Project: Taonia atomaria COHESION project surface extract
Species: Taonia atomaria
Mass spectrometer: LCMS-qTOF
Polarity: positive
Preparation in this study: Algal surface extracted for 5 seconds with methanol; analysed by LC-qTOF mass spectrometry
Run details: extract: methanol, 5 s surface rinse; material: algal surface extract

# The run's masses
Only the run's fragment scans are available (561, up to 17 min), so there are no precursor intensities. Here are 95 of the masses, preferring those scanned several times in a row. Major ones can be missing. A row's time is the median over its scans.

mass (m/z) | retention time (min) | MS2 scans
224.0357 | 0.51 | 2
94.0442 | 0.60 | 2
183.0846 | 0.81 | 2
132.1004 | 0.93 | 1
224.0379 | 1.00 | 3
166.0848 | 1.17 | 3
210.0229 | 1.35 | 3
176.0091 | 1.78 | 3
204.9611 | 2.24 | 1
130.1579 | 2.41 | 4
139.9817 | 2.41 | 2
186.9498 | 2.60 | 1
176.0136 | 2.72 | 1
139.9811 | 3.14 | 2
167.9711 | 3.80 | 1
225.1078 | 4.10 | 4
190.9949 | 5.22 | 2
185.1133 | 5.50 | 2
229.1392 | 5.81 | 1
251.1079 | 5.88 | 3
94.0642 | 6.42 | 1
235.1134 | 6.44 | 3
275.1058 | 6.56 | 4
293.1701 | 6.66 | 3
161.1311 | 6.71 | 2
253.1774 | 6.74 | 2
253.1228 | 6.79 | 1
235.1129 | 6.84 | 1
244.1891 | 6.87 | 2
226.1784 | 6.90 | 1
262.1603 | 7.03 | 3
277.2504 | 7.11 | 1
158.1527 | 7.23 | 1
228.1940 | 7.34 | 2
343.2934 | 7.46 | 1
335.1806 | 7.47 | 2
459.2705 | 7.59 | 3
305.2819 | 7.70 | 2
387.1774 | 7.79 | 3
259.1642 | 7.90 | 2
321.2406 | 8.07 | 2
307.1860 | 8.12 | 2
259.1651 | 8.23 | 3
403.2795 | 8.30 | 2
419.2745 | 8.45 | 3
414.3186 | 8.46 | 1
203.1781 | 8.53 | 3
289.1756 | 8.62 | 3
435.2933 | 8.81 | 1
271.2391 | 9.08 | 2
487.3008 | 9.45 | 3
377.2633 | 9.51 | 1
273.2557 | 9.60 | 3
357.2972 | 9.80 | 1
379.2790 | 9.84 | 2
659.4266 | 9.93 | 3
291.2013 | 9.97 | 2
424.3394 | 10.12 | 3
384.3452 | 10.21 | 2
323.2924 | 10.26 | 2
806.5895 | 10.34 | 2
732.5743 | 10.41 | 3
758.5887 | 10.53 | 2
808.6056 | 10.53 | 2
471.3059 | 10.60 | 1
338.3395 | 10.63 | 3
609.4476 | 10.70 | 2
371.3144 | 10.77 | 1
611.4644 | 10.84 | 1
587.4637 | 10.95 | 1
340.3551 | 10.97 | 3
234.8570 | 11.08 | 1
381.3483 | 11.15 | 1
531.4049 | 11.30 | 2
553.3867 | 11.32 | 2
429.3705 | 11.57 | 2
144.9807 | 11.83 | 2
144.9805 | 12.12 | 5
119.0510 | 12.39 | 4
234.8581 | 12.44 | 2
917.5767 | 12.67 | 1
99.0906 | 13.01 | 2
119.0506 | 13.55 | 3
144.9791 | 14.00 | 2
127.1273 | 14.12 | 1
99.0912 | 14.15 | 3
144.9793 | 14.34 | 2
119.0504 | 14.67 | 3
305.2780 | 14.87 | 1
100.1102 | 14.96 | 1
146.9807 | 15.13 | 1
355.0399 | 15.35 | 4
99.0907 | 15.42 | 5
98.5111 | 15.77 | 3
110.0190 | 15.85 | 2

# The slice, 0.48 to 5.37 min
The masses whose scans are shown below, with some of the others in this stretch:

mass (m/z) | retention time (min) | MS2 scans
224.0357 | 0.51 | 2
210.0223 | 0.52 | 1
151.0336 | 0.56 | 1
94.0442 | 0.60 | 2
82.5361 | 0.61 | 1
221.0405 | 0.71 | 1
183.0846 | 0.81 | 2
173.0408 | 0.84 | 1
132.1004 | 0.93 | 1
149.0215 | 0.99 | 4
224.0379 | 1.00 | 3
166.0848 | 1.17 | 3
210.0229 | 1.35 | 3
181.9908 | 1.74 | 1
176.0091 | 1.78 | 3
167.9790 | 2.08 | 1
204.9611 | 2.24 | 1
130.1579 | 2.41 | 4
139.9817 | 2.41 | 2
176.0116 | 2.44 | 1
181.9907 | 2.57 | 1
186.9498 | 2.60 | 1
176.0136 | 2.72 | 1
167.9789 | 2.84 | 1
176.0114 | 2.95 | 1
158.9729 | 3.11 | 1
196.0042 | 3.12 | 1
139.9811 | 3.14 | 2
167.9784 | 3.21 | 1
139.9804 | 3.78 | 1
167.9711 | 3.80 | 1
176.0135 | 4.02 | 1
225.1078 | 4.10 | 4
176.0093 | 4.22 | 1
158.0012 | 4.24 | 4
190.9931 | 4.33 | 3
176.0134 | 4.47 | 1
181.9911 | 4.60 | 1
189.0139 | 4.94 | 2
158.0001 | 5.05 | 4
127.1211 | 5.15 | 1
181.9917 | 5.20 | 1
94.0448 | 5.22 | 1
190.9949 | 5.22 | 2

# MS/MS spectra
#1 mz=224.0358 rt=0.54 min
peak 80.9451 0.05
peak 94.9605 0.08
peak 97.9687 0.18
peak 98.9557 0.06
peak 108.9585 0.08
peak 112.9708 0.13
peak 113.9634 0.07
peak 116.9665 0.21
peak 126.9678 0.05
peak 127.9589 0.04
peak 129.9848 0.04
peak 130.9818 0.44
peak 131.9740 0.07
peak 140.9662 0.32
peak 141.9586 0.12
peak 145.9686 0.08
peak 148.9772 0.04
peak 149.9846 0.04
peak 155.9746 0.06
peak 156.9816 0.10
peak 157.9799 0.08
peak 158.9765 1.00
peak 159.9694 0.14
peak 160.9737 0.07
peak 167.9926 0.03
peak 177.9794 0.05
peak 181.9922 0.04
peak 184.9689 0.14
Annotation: Reads as inorganic or metal-containing ion.

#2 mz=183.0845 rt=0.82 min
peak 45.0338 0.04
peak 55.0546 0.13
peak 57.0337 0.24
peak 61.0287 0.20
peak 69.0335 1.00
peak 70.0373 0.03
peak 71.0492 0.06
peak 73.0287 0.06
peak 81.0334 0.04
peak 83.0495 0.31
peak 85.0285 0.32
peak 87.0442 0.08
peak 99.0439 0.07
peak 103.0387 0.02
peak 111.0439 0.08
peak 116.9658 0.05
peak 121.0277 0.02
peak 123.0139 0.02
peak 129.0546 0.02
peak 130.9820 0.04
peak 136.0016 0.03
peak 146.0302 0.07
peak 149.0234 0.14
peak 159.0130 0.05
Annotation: Fragment formulas: 85.0285 C4H5O2+, 69.0335 C4H5O+. [M+H]+ of C6H14O6. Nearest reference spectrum Mannitol, C(O)(CO)C(O)C(O)C(O)CO; the fit is partial, so an isomer is as likely.

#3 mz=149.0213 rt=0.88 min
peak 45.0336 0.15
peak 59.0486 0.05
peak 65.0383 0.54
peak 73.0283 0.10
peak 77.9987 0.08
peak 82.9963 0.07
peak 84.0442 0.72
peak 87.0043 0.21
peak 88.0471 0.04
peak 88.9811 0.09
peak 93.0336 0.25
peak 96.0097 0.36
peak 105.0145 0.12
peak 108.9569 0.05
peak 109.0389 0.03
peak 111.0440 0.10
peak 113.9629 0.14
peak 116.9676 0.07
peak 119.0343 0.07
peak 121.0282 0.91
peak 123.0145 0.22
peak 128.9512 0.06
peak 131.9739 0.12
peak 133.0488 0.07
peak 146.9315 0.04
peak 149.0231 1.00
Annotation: Mass differences fit CO to 121.0282. The ion is C8H5O3+. A better scan would help confirm this.

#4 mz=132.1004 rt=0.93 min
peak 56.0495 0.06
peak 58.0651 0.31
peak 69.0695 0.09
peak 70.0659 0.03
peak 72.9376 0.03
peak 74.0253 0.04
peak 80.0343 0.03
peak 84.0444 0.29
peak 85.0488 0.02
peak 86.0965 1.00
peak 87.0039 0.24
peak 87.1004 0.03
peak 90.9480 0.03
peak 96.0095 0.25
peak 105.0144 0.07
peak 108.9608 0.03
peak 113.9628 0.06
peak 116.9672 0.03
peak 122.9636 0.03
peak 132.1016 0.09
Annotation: Mass differences fit CH2O2 to 86.0965. Peaks explained: 86.0965 C5H12N+, 84.0444 C4H6NO+, 69.0695 C5H9+, 58.0651 C3H8N+. Likely formula C6H13NO2 ([M+H]+, ion C6H14NO2+). Class: Carboxylic acids and derivatives.

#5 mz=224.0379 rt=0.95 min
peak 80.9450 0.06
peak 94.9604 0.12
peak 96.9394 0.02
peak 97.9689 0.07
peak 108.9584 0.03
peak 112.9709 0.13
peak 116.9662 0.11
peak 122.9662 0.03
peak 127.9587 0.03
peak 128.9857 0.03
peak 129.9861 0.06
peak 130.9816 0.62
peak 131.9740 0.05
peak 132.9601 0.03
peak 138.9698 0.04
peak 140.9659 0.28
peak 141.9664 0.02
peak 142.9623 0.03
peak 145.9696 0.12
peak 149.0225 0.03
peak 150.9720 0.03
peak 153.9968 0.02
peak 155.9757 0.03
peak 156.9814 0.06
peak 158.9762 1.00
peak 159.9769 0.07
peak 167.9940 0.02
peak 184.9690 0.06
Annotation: Reads as inorganic or metal-containing ion.

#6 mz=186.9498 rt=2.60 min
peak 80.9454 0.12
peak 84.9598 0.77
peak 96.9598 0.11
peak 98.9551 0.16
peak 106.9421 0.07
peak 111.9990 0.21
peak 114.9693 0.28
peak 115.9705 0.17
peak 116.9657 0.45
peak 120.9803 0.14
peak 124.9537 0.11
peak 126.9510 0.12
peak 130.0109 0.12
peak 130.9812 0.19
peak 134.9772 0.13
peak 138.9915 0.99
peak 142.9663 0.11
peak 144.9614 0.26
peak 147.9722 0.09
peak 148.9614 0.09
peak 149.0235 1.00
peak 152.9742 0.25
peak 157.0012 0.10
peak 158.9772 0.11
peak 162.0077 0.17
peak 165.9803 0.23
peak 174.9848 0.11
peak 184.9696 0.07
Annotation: Reads as inorganic or metal-containing ion.

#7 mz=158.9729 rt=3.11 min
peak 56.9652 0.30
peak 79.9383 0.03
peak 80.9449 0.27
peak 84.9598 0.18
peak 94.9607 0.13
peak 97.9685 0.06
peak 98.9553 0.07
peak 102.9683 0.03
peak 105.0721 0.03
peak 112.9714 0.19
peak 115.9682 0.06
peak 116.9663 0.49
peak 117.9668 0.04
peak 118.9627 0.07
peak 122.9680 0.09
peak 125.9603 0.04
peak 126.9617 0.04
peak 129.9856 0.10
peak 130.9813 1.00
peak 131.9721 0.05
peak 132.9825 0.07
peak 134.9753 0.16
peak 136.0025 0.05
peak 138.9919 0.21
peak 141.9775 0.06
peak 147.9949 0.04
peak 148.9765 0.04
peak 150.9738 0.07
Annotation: Reads as inorganic or metal-containing ion.

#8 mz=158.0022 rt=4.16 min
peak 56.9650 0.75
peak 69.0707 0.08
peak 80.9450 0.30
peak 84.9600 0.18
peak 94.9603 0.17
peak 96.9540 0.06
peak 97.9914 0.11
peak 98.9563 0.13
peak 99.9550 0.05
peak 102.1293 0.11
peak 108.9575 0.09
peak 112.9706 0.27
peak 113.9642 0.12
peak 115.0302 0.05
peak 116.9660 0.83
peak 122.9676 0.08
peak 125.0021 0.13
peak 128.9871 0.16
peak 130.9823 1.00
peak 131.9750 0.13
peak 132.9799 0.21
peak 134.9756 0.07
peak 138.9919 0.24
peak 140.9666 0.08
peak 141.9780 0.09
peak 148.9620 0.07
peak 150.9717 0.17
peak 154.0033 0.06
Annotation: Reads as inorganic or metal-containing ion.

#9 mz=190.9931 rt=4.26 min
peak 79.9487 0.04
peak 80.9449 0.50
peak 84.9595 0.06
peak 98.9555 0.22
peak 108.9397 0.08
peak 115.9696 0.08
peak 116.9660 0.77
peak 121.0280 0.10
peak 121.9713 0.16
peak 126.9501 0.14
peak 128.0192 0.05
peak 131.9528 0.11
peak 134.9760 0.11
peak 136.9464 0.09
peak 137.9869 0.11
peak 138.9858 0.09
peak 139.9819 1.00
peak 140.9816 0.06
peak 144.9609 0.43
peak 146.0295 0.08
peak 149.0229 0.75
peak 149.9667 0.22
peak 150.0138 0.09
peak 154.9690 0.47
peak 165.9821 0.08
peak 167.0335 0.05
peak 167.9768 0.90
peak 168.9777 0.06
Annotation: Reads as inorganic or metal-containing ion.

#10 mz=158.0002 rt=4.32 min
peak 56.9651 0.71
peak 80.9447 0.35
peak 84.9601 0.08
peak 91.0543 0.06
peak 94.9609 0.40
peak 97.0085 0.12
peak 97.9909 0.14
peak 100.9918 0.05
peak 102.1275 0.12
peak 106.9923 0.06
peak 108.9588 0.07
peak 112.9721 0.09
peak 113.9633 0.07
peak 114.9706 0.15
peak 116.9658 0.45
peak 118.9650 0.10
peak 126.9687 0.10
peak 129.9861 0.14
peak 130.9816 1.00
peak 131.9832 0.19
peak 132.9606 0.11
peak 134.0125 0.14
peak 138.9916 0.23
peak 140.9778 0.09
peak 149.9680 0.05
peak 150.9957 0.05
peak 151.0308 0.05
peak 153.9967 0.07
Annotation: Reads as inorganic or metal-containing ion.

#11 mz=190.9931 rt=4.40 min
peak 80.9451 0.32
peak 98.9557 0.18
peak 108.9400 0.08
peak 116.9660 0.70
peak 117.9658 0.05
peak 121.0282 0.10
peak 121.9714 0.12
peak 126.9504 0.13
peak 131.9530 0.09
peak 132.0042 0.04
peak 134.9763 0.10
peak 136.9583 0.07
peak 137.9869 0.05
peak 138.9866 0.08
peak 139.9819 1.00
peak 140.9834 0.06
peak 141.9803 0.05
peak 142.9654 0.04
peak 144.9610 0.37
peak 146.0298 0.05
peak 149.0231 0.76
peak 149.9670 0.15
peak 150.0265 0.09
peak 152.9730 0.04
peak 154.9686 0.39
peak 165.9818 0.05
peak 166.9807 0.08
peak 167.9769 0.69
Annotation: Reads as inorganic or metal-containing ion.

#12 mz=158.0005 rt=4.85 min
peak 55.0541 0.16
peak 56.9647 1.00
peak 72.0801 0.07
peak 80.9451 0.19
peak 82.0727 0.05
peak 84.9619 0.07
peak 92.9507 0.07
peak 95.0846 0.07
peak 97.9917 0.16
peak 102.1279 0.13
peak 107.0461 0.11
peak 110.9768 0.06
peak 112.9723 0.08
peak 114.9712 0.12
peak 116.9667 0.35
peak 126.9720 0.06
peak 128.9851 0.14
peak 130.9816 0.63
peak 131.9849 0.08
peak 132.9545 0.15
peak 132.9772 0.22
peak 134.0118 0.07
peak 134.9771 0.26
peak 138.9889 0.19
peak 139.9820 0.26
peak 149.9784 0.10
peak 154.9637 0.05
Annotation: Reads as inorganic or metal-containing ion.

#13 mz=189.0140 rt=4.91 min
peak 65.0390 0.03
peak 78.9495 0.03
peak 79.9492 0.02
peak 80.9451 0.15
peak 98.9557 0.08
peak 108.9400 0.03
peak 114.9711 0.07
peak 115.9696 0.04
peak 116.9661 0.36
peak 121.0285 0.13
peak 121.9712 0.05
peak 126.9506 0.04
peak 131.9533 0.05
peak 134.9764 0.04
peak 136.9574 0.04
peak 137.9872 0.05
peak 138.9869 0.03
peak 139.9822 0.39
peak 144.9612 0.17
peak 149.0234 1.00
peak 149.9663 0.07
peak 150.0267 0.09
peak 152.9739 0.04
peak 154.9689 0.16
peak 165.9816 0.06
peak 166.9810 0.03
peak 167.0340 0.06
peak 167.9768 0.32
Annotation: Reads as inorganic or metal-containing ion.

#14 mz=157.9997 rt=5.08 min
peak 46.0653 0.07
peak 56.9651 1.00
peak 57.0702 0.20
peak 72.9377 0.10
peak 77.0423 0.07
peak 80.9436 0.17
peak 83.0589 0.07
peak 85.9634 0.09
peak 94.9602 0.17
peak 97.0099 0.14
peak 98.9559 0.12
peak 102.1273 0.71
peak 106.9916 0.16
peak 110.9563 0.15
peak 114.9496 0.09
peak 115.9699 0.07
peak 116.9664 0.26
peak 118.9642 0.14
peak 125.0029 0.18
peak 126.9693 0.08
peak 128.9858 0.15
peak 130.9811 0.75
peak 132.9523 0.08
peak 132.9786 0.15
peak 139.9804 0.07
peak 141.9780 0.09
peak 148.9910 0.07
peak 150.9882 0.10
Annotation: Reads as inorganic or metal-containing ion.

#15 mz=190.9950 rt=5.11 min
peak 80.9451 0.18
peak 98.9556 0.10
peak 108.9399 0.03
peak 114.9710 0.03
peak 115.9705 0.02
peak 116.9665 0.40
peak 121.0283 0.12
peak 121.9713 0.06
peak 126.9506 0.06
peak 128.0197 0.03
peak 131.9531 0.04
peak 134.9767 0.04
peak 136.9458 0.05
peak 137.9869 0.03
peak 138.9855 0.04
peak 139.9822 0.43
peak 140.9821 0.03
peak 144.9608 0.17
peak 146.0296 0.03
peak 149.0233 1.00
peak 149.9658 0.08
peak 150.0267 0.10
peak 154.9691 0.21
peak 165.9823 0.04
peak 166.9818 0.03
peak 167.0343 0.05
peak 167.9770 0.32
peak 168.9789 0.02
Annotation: Reads as inorganic or metal-containing ion.

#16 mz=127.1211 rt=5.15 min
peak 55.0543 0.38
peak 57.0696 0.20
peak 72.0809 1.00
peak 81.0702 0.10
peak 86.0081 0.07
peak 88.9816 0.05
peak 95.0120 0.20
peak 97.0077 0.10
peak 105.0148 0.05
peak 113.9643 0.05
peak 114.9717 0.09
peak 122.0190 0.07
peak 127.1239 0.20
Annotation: Fragment formulas: 81.0702 C6H9+, 72.0809 C4H10N+, 57.0696 C4H9+, 55.0543 C4H7+. Likely formula C7H14N2 ([M+H]+, ion C7H15N2+).

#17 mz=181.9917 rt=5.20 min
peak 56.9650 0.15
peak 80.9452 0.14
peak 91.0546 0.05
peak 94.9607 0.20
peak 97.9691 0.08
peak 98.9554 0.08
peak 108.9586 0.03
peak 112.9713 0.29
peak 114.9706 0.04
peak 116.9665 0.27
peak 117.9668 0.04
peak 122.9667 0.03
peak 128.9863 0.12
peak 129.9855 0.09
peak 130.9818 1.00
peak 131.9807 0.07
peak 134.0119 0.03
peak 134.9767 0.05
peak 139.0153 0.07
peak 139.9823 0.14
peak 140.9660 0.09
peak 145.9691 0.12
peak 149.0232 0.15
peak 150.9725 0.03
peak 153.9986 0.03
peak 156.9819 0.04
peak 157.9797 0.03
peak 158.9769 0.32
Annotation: Reads as inorganic or metal-containing ion.

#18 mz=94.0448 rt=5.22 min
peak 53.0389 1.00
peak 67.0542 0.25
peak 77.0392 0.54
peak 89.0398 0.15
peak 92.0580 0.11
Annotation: No annotation.

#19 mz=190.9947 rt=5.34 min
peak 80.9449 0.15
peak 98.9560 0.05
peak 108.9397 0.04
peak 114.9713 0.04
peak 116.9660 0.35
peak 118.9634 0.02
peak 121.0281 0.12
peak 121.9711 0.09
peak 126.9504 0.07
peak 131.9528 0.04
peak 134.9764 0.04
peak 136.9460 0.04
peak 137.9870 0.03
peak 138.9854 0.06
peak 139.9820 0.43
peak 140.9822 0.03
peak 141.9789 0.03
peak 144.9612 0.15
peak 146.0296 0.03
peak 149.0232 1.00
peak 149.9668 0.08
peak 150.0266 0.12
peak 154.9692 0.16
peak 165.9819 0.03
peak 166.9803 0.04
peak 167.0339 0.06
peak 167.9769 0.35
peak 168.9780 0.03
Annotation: Reads as inorganic or metal-containing ion.

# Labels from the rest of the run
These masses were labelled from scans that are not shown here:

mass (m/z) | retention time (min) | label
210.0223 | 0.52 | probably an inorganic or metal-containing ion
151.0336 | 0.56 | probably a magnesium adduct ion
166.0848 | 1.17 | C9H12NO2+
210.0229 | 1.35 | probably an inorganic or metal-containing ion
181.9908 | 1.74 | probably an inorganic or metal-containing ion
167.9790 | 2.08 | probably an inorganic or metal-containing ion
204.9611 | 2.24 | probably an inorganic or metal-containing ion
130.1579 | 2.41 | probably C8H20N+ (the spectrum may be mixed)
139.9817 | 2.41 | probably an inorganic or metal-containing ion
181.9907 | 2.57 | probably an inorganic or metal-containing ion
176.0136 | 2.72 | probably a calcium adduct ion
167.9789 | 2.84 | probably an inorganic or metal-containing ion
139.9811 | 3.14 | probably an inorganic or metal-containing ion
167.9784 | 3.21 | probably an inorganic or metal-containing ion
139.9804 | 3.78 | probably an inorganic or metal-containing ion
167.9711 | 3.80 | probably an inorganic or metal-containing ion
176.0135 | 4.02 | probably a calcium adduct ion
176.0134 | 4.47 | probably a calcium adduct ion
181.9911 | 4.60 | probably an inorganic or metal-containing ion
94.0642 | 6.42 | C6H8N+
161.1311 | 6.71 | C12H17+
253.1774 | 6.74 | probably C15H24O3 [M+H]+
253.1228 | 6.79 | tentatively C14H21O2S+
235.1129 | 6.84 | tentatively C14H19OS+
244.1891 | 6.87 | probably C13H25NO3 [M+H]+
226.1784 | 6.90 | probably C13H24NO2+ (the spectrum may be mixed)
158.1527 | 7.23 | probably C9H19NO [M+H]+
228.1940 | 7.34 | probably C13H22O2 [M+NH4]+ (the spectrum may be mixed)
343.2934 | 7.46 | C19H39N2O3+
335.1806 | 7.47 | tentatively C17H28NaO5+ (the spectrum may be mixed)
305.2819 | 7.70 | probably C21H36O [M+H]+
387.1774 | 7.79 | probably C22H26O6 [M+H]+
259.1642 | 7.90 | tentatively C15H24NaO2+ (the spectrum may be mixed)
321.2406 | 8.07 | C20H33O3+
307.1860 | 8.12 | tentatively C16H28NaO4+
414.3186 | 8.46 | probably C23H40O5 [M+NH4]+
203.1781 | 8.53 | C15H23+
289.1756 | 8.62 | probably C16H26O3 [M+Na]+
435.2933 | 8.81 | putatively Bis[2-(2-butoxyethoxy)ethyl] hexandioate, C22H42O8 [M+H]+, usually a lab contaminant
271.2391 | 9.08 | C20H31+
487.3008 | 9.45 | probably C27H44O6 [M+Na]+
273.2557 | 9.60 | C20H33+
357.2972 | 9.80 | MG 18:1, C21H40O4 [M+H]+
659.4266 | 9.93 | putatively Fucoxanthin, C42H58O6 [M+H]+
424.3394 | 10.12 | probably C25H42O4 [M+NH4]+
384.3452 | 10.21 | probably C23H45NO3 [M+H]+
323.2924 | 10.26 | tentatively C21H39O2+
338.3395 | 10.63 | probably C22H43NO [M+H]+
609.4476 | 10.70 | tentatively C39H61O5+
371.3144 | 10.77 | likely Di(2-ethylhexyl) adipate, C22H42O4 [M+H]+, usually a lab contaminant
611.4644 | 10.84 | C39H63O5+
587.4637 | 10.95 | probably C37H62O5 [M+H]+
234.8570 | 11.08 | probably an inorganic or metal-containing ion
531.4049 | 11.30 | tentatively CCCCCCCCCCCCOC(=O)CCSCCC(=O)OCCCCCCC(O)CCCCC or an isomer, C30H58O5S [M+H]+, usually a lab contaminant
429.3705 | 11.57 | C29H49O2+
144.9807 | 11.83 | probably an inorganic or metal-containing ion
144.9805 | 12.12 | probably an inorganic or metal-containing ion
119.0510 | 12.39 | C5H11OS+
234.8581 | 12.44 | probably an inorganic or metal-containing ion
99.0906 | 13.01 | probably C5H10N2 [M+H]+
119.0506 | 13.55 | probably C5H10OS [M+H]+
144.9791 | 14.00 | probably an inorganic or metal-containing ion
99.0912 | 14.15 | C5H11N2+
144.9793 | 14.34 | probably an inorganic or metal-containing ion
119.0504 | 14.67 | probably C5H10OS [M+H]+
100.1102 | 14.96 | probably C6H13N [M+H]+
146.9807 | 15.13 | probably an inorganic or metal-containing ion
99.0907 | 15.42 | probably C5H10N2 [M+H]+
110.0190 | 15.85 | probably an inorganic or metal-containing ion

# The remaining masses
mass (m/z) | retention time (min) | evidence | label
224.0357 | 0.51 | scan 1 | probably an inorganic or metal-containing ion
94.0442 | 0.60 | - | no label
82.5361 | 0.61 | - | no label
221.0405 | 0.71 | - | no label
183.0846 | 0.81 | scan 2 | tentatively Mannitol or an isomer, C6H14O6 [M+H]+
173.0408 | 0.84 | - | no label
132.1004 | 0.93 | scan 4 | probably C6H13NO2 [M+H]+
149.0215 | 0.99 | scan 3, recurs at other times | probably C8H5O3+ (perhaps background, or a peak's tail)
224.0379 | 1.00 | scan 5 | probably an inorganic or metal-containing ion
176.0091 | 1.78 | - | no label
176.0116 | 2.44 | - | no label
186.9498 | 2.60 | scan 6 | probably an inorganic or metal-containing ion
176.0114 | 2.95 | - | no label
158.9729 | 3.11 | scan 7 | probably an inorganic or metal-containing ion
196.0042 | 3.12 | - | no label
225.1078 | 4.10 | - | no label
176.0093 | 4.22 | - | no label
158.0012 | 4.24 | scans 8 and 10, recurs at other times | probably an inorganic or metal-containing ion (perhaps background, or a peak's tail)
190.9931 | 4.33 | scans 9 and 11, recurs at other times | probably an inorganic or metal-containing ion (perhaps background, or a peak's tail)
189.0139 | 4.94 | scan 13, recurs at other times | probably an inorganic or metal-containing ion (perhaps background, or a peak's tail)
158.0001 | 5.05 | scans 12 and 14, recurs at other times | probably an inorganic or metal-containing ion (perhaps background, or a peak's tail)
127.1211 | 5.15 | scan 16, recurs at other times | probably C7H14N2 [M+H]+ (perhaps background, or a peak's tail)
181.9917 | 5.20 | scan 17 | probably an inorganic or metal-containing ion
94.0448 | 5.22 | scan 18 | no label
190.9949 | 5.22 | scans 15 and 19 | probably an inorganic or metal-containing ion
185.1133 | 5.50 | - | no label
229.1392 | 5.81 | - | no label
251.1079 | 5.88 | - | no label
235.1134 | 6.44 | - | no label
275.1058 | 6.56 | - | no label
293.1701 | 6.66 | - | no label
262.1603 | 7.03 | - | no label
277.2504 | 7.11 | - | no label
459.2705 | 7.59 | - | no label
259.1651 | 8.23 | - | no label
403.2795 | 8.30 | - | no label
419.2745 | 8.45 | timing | probably [M+Na]+ of the molecule that gives 414.3186 (C23H40O5)
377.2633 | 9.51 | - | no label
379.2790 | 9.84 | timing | probably [M+Na]+ of the molecule that gives 357.2972 (MG 18:1)
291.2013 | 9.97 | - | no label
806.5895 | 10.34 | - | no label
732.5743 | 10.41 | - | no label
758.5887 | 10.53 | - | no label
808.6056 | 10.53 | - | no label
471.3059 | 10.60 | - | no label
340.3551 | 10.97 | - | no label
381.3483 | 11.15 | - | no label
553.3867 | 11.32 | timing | probably [M+Na]+ of the molecule that gives 531.4049 (tentatively CCCCCCCCCCCCOC(=O)CCSCCC(=O)OCCCCCCC(O)CCCCC or an isomer), usually a lab contaminant
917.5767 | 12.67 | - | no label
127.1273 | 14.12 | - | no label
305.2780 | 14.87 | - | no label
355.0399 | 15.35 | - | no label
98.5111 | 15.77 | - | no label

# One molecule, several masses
- At 8.46 min, 2 masses probably come from one molecule, C23H40O5: 414.3186 [M+NH4]+ and 419.2745 [M+Na]+.
- At 9.80 min, 2 masses probably come from one molecule, MG 18:1 (C21H40O4): 357.2972 [M+H]+ and 379.2790 [M+Na]+.
- At 11.30 min, 2 masses probably come from one molecule, tentatively CCCCCCCCCCCCOC(=O)CCSCCC(=O)OCCCCCCC(O)CCCCC or an isomer (C30H58O5S), usually a lab contaminant: 531.4049 [M+H]+ and 553.3867 [M+Na]+.